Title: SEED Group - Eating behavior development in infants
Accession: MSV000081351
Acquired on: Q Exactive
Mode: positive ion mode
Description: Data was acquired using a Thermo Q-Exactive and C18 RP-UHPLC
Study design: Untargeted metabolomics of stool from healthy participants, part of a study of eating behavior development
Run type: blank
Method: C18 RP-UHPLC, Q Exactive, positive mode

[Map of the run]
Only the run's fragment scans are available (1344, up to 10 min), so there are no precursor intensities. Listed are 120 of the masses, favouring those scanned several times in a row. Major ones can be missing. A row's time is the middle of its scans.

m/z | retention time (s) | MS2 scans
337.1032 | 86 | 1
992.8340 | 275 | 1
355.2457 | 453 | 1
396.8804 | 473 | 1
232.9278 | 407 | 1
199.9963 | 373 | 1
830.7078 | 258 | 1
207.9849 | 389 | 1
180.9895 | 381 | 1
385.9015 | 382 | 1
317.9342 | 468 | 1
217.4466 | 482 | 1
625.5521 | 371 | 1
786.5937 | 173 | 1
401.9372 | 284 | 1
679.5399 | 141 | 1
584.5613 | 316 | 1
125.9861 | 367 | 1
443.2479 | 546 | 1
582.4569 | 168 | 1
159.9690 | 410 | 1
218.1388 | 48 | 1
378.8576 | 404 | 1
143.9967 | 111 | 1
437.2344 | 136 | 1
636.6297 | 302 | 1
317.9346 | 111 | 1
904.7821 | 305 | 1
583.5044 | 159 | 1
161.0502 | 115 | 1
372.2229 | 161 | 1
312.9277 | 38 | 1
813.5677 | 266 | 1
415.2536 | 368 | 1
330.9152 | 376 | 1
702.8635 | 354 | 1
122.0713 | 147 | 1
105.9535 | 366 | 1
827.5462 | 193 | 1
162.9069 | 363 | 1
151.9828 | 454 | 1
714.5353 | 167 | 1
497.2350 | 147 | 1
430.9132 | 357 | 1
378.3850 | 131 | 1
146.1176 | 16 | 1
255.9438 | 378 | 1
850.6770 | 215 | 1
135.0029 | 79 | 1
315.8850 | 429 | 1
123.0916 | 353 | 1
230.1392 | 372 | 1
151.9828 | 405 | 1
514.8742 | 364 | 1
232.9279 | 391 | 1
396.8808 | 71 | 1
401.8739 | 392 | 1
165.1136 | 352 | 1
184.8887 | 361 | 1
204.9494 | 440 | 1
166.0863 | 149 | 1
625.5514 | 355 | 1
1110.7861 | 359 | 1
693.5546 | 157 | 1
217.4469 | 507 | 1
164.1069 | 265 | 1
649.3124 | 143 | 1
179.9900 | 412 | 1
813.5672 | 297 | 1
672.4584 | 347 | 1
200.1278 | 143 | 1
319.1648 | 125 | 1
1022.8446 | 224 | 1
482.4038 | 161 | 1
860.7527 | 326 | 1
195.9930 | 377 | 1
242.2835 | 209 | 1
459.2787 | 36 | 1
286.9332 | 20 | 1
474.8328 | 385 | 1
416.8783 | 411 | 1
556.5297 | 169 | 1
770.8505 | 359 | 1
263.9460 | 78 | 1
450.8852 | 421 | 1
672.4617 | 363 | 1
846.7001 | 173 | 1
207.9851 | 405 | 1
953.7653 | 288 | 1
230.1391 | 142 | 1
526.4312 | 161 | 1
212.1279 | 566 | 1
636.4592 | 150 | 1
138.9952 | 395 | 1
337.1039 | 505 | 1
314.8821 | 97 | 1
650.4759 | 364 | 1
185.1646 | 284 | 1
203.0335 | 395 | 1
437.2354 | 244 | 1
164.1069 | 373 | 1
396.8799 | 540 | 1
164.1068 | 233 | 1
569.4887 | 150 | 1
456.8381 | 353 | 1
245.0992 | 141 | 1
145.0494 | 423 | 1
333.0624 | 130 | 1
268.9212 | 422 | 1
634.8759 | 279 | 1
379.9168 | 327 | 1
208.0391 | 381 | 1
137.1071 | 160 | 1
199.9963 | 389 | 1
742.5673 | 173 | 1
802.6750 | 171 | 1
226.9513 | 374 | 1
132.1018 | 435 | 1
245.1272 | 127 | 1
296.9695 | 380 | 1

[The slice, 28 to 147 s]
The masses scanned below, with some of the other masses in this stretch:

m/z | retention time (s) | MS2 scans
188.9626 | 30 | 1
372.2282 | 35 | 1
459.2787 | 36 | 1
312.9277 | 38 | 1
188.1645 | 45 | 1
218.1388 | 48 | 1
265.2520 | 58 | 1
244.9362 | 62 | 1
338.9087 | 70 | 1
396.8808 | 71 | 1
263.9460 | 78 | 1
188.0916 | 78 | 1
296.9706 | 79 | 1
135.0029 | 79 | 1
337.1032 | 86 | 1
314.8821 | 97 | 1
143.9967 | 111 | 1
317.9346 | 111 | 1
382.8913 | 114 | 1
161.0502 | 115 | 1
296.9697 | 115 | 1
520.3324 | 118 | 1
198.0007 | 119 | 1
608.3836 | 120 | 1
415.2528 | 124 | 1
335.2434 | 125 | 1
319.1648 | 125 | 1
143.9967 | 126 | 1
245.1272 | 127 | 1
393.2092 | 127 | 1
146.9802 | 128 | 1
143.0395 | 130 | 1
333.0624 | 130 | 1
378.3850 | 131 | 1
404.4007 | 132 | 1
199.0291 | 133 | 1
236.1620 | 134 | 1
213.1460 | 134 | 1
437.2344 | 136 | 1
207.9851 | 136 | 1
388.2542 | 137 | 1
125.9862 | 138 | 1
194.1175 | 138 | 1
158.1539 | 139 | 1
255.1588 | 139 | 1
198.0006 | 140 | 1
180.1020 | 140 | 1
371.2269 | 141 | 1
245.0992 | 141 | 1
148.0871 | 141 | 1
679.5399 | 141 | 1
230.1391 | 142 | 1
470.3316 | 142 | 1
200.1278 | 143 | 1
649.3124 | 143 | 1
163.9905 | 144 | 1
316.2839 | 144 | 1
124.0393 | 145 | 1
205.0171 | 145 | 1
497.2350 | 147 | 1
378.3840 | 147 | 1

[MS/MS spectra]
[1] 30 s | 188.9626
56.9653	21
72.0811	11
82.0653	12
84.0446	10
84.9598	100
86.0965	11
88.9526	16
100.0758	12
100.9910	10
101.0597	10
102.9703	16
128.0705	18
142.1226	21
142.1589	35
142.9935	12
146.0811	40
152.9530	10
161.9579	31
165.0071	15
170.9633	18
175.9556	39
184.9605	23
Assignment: Formula: undetermined. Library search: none.

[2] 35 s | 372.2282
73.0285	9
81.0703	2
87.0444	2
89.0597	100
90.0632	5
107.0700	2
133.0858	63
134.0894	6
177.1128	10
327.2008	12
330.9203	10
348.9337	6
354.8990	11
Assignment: Small ions: 133.0858 C6H13O3+, 89.0597 C4H9O2+, 73.0285 C3H5O2+. Possible markers: 133.0858 (polyethylene glycol unit), 89.0597 (polyethylene glycol unit). Formula: undetermined. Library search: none.

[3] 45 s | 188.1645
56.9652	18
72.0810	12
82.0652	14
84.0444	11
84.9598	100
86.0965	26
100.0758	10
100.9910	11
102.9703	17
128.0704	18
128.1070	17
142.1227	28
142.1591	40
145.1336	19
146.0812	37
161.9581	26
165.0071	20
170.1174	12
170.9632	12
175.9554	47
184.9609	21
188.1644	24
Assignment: Ion C10H22NO2+, likely [M+H]+ of C10H21NO2; structure open. Some main peaks are unassigned, so the spectrum may be mixed.

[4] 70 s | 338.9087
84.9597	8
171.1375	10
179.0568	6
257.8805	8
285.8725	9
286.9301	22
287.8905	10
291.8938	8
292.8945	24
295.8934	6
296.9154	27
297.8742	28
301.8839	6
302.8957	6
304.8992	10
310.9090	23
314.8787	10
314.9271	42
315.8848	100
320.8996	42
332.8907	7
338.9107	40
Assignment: Reads as inorganic or metal-containing ion. Confidence 0.80.

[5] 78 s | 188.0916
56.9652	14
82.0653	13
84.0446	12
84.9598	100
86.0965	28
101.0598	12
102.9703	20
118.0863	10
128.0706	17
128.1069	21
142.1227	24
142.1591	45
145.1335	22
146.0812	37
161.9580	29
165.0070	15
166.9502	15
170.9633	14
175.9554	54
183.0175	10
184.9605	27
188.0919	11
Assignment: Ion formula probably C8H14NO4+. Some main peaks are unassigned, so the spectrum may be mixed.

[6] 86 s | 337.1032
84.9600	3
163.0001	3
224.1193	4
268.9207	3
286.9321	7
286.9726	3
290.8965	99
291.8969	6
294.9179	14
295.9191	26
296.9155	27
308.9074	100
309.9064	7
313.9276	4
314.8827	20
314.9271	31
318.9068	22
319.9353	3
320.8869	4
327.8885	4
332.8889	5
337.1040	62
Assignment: Ion formula probably C18H18NaO5+. This ion alone may not settle the call. Some main peaks are unassigned, so the spectrum may be mixed.

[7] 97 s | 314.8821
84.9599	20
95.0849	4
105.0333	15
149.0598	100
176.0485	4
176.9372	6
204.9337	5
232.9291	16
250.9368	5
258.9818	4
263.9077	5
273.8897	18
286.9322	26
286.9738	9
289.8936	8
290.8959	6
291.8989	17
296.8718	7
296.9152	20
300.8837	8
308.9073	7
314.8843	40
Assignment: Reads as inorganic or metal-containing ion. Confidence 0.80.

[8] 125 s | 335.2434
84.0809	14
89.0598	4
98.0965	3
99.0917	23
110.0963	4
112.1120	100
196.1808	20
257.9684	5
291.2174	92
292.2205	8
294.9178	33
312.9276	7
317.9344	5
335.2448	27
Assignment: Small ions: 112.1120 C7H14N+, 99.0917 C5H11N2+, 84.0809 C5H10N+. Formula: undetermined. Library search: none.

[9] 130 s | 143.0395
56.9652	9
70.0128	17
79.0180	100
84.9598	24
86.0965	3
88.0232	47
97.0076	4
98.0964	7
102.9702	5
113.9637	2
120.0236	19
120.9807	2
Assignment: Formula: undetermined. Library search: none.

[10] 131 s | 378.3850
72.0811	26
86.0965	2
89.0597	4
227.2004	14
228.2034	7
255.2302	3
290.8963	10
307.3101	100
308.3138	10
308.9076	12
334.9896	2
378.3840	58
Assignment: Ion formula probably C24H48N3+. Confidence 0.53.
Peak formulas, by exact mass:
- m/z 72.0811 C4H10N+
- m/z 307.3101 C20H39N2+
- m/z 378.3840 C24H48N3+ precursor

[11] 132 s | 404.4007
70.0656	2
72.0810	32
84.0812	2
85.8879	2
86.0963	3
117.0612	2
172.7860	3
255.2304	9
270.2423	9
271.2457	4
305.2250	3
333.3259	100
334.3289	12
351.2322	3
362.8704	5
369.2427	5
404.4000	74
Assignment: Small ions: 72.0810 C4H10N+. Candidate ion formulas, none certain: C26H50N3+ 0.10. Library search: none.

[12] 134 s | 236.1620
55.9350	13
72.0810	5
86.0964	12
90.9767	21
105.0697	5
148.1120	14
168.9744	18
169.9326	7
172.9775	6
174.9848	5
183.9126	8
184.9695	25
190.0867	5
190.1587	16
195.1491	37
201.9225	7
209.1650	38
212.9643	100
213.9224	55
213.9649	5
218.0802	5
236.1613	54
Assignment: Small ions: 86.0964 C5H12N+, 72.0810 C4H10N+. Formula: undetermined. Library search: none.

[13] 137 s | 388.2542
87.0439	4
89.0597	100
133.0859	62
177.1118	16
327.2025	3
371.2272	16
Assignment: Octaethylene glycol, OCCOCCOCCOCCOCCOCCOCCOCCO; C16H34O9, [M+NH4]+. No standard was run. Confidence 0.90. Class: Organooxygen compounds.
Chance of each structure for C16H34O9 [M+NH4]+:
- Octaethylene glycol, OCCOCCOCCOCCOCCOCCOCCOCCO: 90%
- something else: 10%
Peak formulas, by exact mass:
- m/z 87.0439 C4H7O2+
- m/z 89.0597 C4H9O2+ from *CCOCCO
- m/z 133.0859 C6H13O3+ from *CCOCCOCCO
- m/z 177.1118 C8H17O4+ from *CCOCCOCCOCCO
- m/z 371.2272 C16H35O9+

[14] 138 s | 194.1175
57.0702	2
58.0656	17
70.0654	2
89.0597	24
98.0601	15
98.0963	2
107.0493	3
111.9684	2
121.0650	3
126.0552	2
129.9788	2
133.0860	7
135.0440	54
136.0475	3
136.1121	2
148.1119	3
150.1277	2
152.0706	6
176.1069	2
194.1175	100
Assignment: The ion is C11H16NO2+. Confidence 0.99.
Chance of each structure for C11H16NO2 [M]+:
- C[N+](C)(C)CC(=O)c1ccc(O)cc1 (in silico): 6%
- (4-carboxyphenyl)methyl-trimethylazanium, C[N+](C)(C)Cc1ccc(C(=O)O)cc1: 4%
- something else: 90%
Peak formulas, by exact mass:
- m/z 58.0656 C3H8N+
- m/z 70.0654 C4H8N+
- m/z 98.0601 C5H8NO+
- m/z 107.0493 C7H7O+
- m/z 121.0650 C8H9O+
- m/z 135.0440 C8H7O2+
- m/z 148.1119 C10H14N+
- m/z 152.0706 C8H10NO2+
- m/z 194.1175 C11H16NO2+ precursor

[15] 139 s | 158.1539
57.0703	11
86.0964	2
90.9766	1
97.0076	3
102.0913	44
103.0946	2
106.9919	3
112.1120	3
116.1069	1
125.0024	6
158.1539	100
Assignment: Ion C9H20NO+, likely [M+H]+ of C9H19NO; structure open. Confidence 0.95.
Chance of each structure for C9H19NO [M+H]+:
- N,N-dibutylformamide, CCCCN(C=O)CCCC: 12%
- N-(2-methylpropyl)pentanamide, CCCCC(=O)NCC(C)C: 4%
- something else: 84%
Peak formulas, by exact mass:
- m/z 57.0703 C4H9+
- m/z 102.0913 C5H12NO+
- m/z 112.1120 C7H14N+
- m/z 158.1539 C9H20NO+ precursor

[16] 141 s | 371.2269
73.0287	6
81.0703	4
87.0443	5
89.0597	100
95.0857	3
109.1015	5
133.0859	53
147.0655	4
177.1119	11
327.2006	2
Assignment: Octaethylene glycol, OCCOCCOCCOCCOCCOCCOCCOCCO; C16H34O9, [M+H]+. No standard was run. Confidence 0.90. Class: Organooxygen compounds.
Chance of each structure for C16H34O9 [M+H]+:
- Octaethylene glycol, OCCOCCOCCOCCOCCOCCOCCOCCO: 90%
- something else: 10%
Peak formulas, by exact mass:
- m/z 73.0287 C3H5O2+
- m/z 81.0703 C6H9+
- m/z 87.0443 C4H7O2+
- m/z 89.0597 C4H9O2+ from *CCOCCO
- m/z 109.1015 C8H13+
- m/z 133.0859 C6H13O3+ from *CCOCCOCCO
- m/z 177.1119 C8H17O4+ from *CCOCCOCCOCCO

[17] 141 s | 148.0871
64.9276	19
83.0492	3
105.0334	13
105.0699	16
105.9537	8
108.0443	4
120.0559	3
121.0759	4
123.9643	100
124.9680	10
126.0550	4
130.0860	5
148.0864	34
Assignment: Ion formula probably C8H10N3+. The call may need more than this one scan. Some main peaks are unassigned, so the spectrum may be mixed.

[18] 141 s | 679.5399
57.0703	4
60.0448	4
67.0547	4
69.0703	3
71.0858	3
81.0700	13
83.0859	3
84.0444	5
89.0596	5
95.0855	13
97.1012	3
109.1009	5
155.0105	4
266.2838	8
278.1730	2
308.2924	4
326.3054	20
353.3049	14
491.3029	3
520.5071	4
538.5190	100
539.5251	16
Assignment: A weak lead: PE-Cer 34:0;O3, C36H75N2O7P, [M+H]+. Confidence 0.57.
Peak formulas, by exact mass:
- m/z 57.0703 C4H9+
- m/z 60.0448 C2H6NO+
- m/z 67.0547 C5H7+
- m/z 81.0700 C6H9+
- m/z 84.0444 C4H6NO+
- m/z 95.0855 C7H11+
- m/z 109.1009 C8H13+
- m/z 266.2838 C18H36N+
- m/z 326.3054 C20H40NO2+
- m/z 353.3049 C22H41O3+
- m/z 538.5190 C34H68NO3+

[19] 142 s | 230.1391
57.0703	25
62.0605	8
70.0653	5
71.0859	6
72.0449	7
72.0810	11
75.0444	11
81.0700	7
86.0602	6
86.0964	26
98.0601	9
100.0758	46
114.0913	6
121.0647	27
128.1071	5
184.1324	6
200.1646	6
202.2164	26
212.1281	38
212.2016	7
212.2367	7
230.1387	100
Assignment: Ion formula probably C11H20NO4+. Confidence 0.58.
Peak formulas, by exact mass:
- m/z 57.0703 C4H9+
- m/z 62.0605 C2H8NO+
- m/z 70.0653 C4H8N+
- m/z 71.0859 C5H11+
- m/z 72.0449 C3H6NO+
- m/z 72.0810 C4H10N+
- m/z 75.0444 C3H7O2+
- m/z 81.0700 C6H9+
- m/z 86.0602 C4H8NO+
- m/z 86.0964 C5H12N+
- m/z 98.0601 C5H8NO+
- m/z 100.0758 C5H10NO+
- m/z 114.0913 C6H12NO+
- m/z 121.0647 C8H9O+
- m/z 128.1071 C7H14NO+
- m/z 184.1324 C10H18NO2+
- m/z 212.1281 C11H18NO3+
- m/z 230.1387 C11H20NO4+ precursor

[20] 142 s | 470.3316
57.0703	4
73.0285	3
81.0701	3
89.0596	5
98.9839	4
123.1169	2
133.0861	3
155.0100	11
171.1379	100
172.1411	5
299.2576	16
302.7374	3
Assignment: Likely CCCCCCCC(=O)OCCOCCOCCOCCOCCOCCOCCO (C22H44O9, [M+NH4]+). Confidence 0.70. Class: Fatty Acyls.
Chance of each structure for C22H44O9 [M+NH4]+:
- CCCCCCCC(=O)OCCOCCOCCOCCOCCOCCOCCO: 70%
- something else: 30%
Peak formulas, by exact mass:
- m/z 89.0596 C4H9O2+ from *CCOCCO
- m/z 171.1379 C10H19O2+ from *CCOC(=O)CCCCCCC

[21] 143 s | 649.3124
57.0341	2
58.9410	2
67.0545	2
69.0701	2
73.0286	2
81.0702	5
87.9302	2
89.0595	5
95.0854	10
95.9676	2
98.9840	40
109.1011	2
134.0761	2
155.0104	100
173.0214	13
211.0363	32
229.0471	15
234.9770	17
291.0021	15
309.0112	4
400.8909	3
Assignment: Ion formula probably C27H55O13P2+. Confidence 0.61. Class: Glycerophospholipids.
Peak formulas, by exact mass:
- m/z 81.0702 C6H9+
- m/z 89.0595 C4H9O2+
- m/z 95.0854 C7H11+
- m/z 98.9840 H4O4P+
- m/z 155.0104 C3H8O5P+
- m/z 173.0214 C3H10O6P+
- m/z 211.0363 C6H12O6P+
- m/z 229.0471 C6H14O7P+
- m/z 234.9770 C3H9O8P2+
- m/z 291.0021 C6H13O9P2+

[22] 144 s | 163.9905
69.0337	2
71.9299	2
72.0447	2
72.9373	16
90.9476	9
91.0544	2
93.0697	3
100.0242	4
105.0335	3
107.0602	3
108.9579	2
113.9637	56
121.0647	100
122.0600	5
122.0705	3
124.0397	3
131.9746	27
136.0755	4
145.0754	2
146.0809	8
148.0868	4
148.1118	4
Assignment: Likely iron adduct ion: FeC5H6N3+. This scan alone may not settle the call. Confidence 0.75.

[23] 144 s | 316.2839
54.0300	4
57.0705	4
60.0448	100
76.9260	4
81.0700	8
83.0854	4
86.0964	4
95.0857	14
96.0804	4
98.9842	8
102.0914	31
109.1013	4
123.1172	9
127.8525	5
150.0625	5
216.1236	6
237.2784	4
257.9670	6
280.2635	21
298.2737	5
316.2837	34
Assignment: The ion is C18H38NO3+. Confidence 1.00.
Chance of each structure for C18H37NO3 [M+H]+:
- Prosopine, CC(O)CCCCCCCCCCC1CCC(O)C(CO)N1: 10%
- something else: 90%
Peak formulas, by exact mass:
- m/z 57.0705 C4H9+
- m/z 60.0448 C2H6NO+
- m/z 81.0700 C6H9+
- m/z 86.0964 C5H12N+
- m/z 95.0857 C7H11+
- m/z 96.0804 C6H10N+
- m/z 102.0914 C5H12NO+
- m/z 109.1013 C8H13+
- m/z 123.1172 C9H15+
- m/z 280.2635 C18H34NO+
- m/z 298.2737 C18H36NO2+
- m/z 316.2837 C18H38NO3+ precursor

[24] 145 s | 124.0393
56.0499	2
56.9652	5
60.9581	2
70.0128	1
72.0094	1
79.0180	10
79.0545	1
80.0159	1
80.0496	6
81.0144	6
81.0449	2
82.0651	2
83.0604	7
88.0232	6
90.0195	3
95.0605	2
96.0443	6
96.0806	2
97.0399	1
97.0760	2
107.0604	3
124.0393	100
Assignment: Ion C6H6NO2+, likely [M+H]+ of C6H5NO2; structure open.

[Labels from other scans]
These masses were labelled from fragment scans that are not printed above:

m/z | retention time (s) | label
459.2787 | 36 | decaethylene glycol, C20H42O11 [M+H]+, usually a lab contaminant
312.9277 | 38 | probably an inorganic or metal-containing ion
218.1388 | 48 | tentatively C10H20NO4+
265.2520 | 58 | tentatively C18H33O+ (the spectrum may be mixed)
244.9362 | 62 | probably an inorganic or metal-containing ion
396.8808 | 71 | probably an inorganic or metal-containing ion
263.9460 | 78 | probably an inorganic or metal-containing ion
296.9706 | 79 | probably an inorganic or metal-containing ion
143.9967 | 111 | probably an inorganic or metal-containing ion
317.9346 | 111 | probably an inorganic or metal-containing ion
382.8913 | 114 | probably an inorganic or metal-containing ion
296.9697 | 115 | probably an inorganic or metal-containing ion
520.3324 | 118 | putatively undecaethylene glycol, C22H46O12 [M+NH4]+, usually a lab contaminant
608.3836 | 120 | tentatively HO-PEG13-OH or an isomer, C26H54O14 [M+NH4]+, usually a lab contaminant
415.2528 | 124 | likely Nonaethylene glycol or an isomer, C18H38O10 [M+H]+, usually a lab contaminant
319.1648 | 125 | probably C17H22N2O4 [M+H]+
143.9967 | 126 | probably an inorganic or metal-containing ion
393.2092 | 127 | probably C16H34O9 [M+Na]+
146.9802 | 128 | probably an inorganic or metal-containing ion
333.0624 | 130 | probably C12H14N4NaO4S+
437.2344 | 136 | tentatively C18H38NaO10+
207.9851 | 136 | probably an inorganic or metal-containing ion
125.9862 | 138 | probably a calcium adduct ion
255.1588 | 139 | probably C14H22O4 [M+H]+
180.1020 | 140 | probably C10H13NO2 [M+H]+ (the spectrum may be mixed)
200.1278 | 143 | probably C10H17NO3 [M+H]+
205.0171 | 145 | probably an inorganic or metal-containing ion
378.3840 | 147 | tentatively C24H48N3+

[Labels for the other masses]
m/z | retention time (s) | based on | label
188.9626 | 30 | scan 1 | unknown
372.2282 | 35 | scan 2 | unknown
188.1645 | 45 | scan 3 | probably C10H21NO2 [M+H]+ (the spectrum may be mixed)
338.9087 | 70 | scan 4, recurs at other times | probably an inorganic or metal-containing ion (perhaps background, or a peak's tail)
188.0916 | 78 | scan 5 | tentatively C8H14NO4+ (the spectrum may be mixed)
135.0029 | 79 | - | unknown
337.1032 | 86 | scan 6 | tentatively C18H18NaO5+ (the spectrum may be mixed)
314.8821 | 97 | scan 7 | probably an inorganic or metal-containing ion
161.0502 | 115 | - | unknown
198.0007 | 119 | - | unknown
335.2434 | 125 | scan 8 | unknown
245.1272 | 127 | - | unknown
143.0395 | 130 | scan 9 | unknown
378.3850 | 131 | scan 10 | tentatively C24H48N3+
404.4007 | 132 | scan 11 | unknown
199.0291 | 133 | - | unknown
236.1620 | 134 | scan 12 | unknown
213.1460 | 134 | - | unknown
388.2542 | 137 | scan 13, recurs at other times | Octaethylene glycol, C16H34O9 [M+NH4]+, usually a lab contaminant (perhaps background, or a peak's tail)
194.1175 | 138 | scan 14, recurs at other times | C11H16NO2+ (perhaps background, or a peak's tail)
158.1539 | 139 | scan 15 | probably C9H19NO [M+H]+
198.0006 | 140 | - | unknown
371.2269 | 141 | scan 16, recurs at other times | Octaethylene glycol, C16H34O9 [M+H]+, usually a lab contaminant (perhaps background, or a peak's tail)
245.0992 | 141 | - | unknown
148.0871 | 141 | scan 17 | tentatively C8H10N3+ (the spectrum may be mixed)
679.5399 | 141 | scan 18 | tentatively PE-Cer 34:0;O3, C36H75N2O7P [M+H]+
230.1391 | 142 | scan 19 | tentatively C11H20NO4+
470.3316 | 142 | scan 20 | likely CCCCCCCC(=O)OCCOCCOCCOCCOCCOCCOCCO, C22H44O9 [M+NH4]+, usually a lab contaminant
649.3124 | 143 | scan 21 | tentatively C27H55O13P2+
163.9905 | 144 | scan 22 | probably an iron adduct ion
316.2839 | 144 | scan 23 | C18H38NO3+
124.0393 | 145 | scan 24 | probably C6H5NO2 [M+H]+
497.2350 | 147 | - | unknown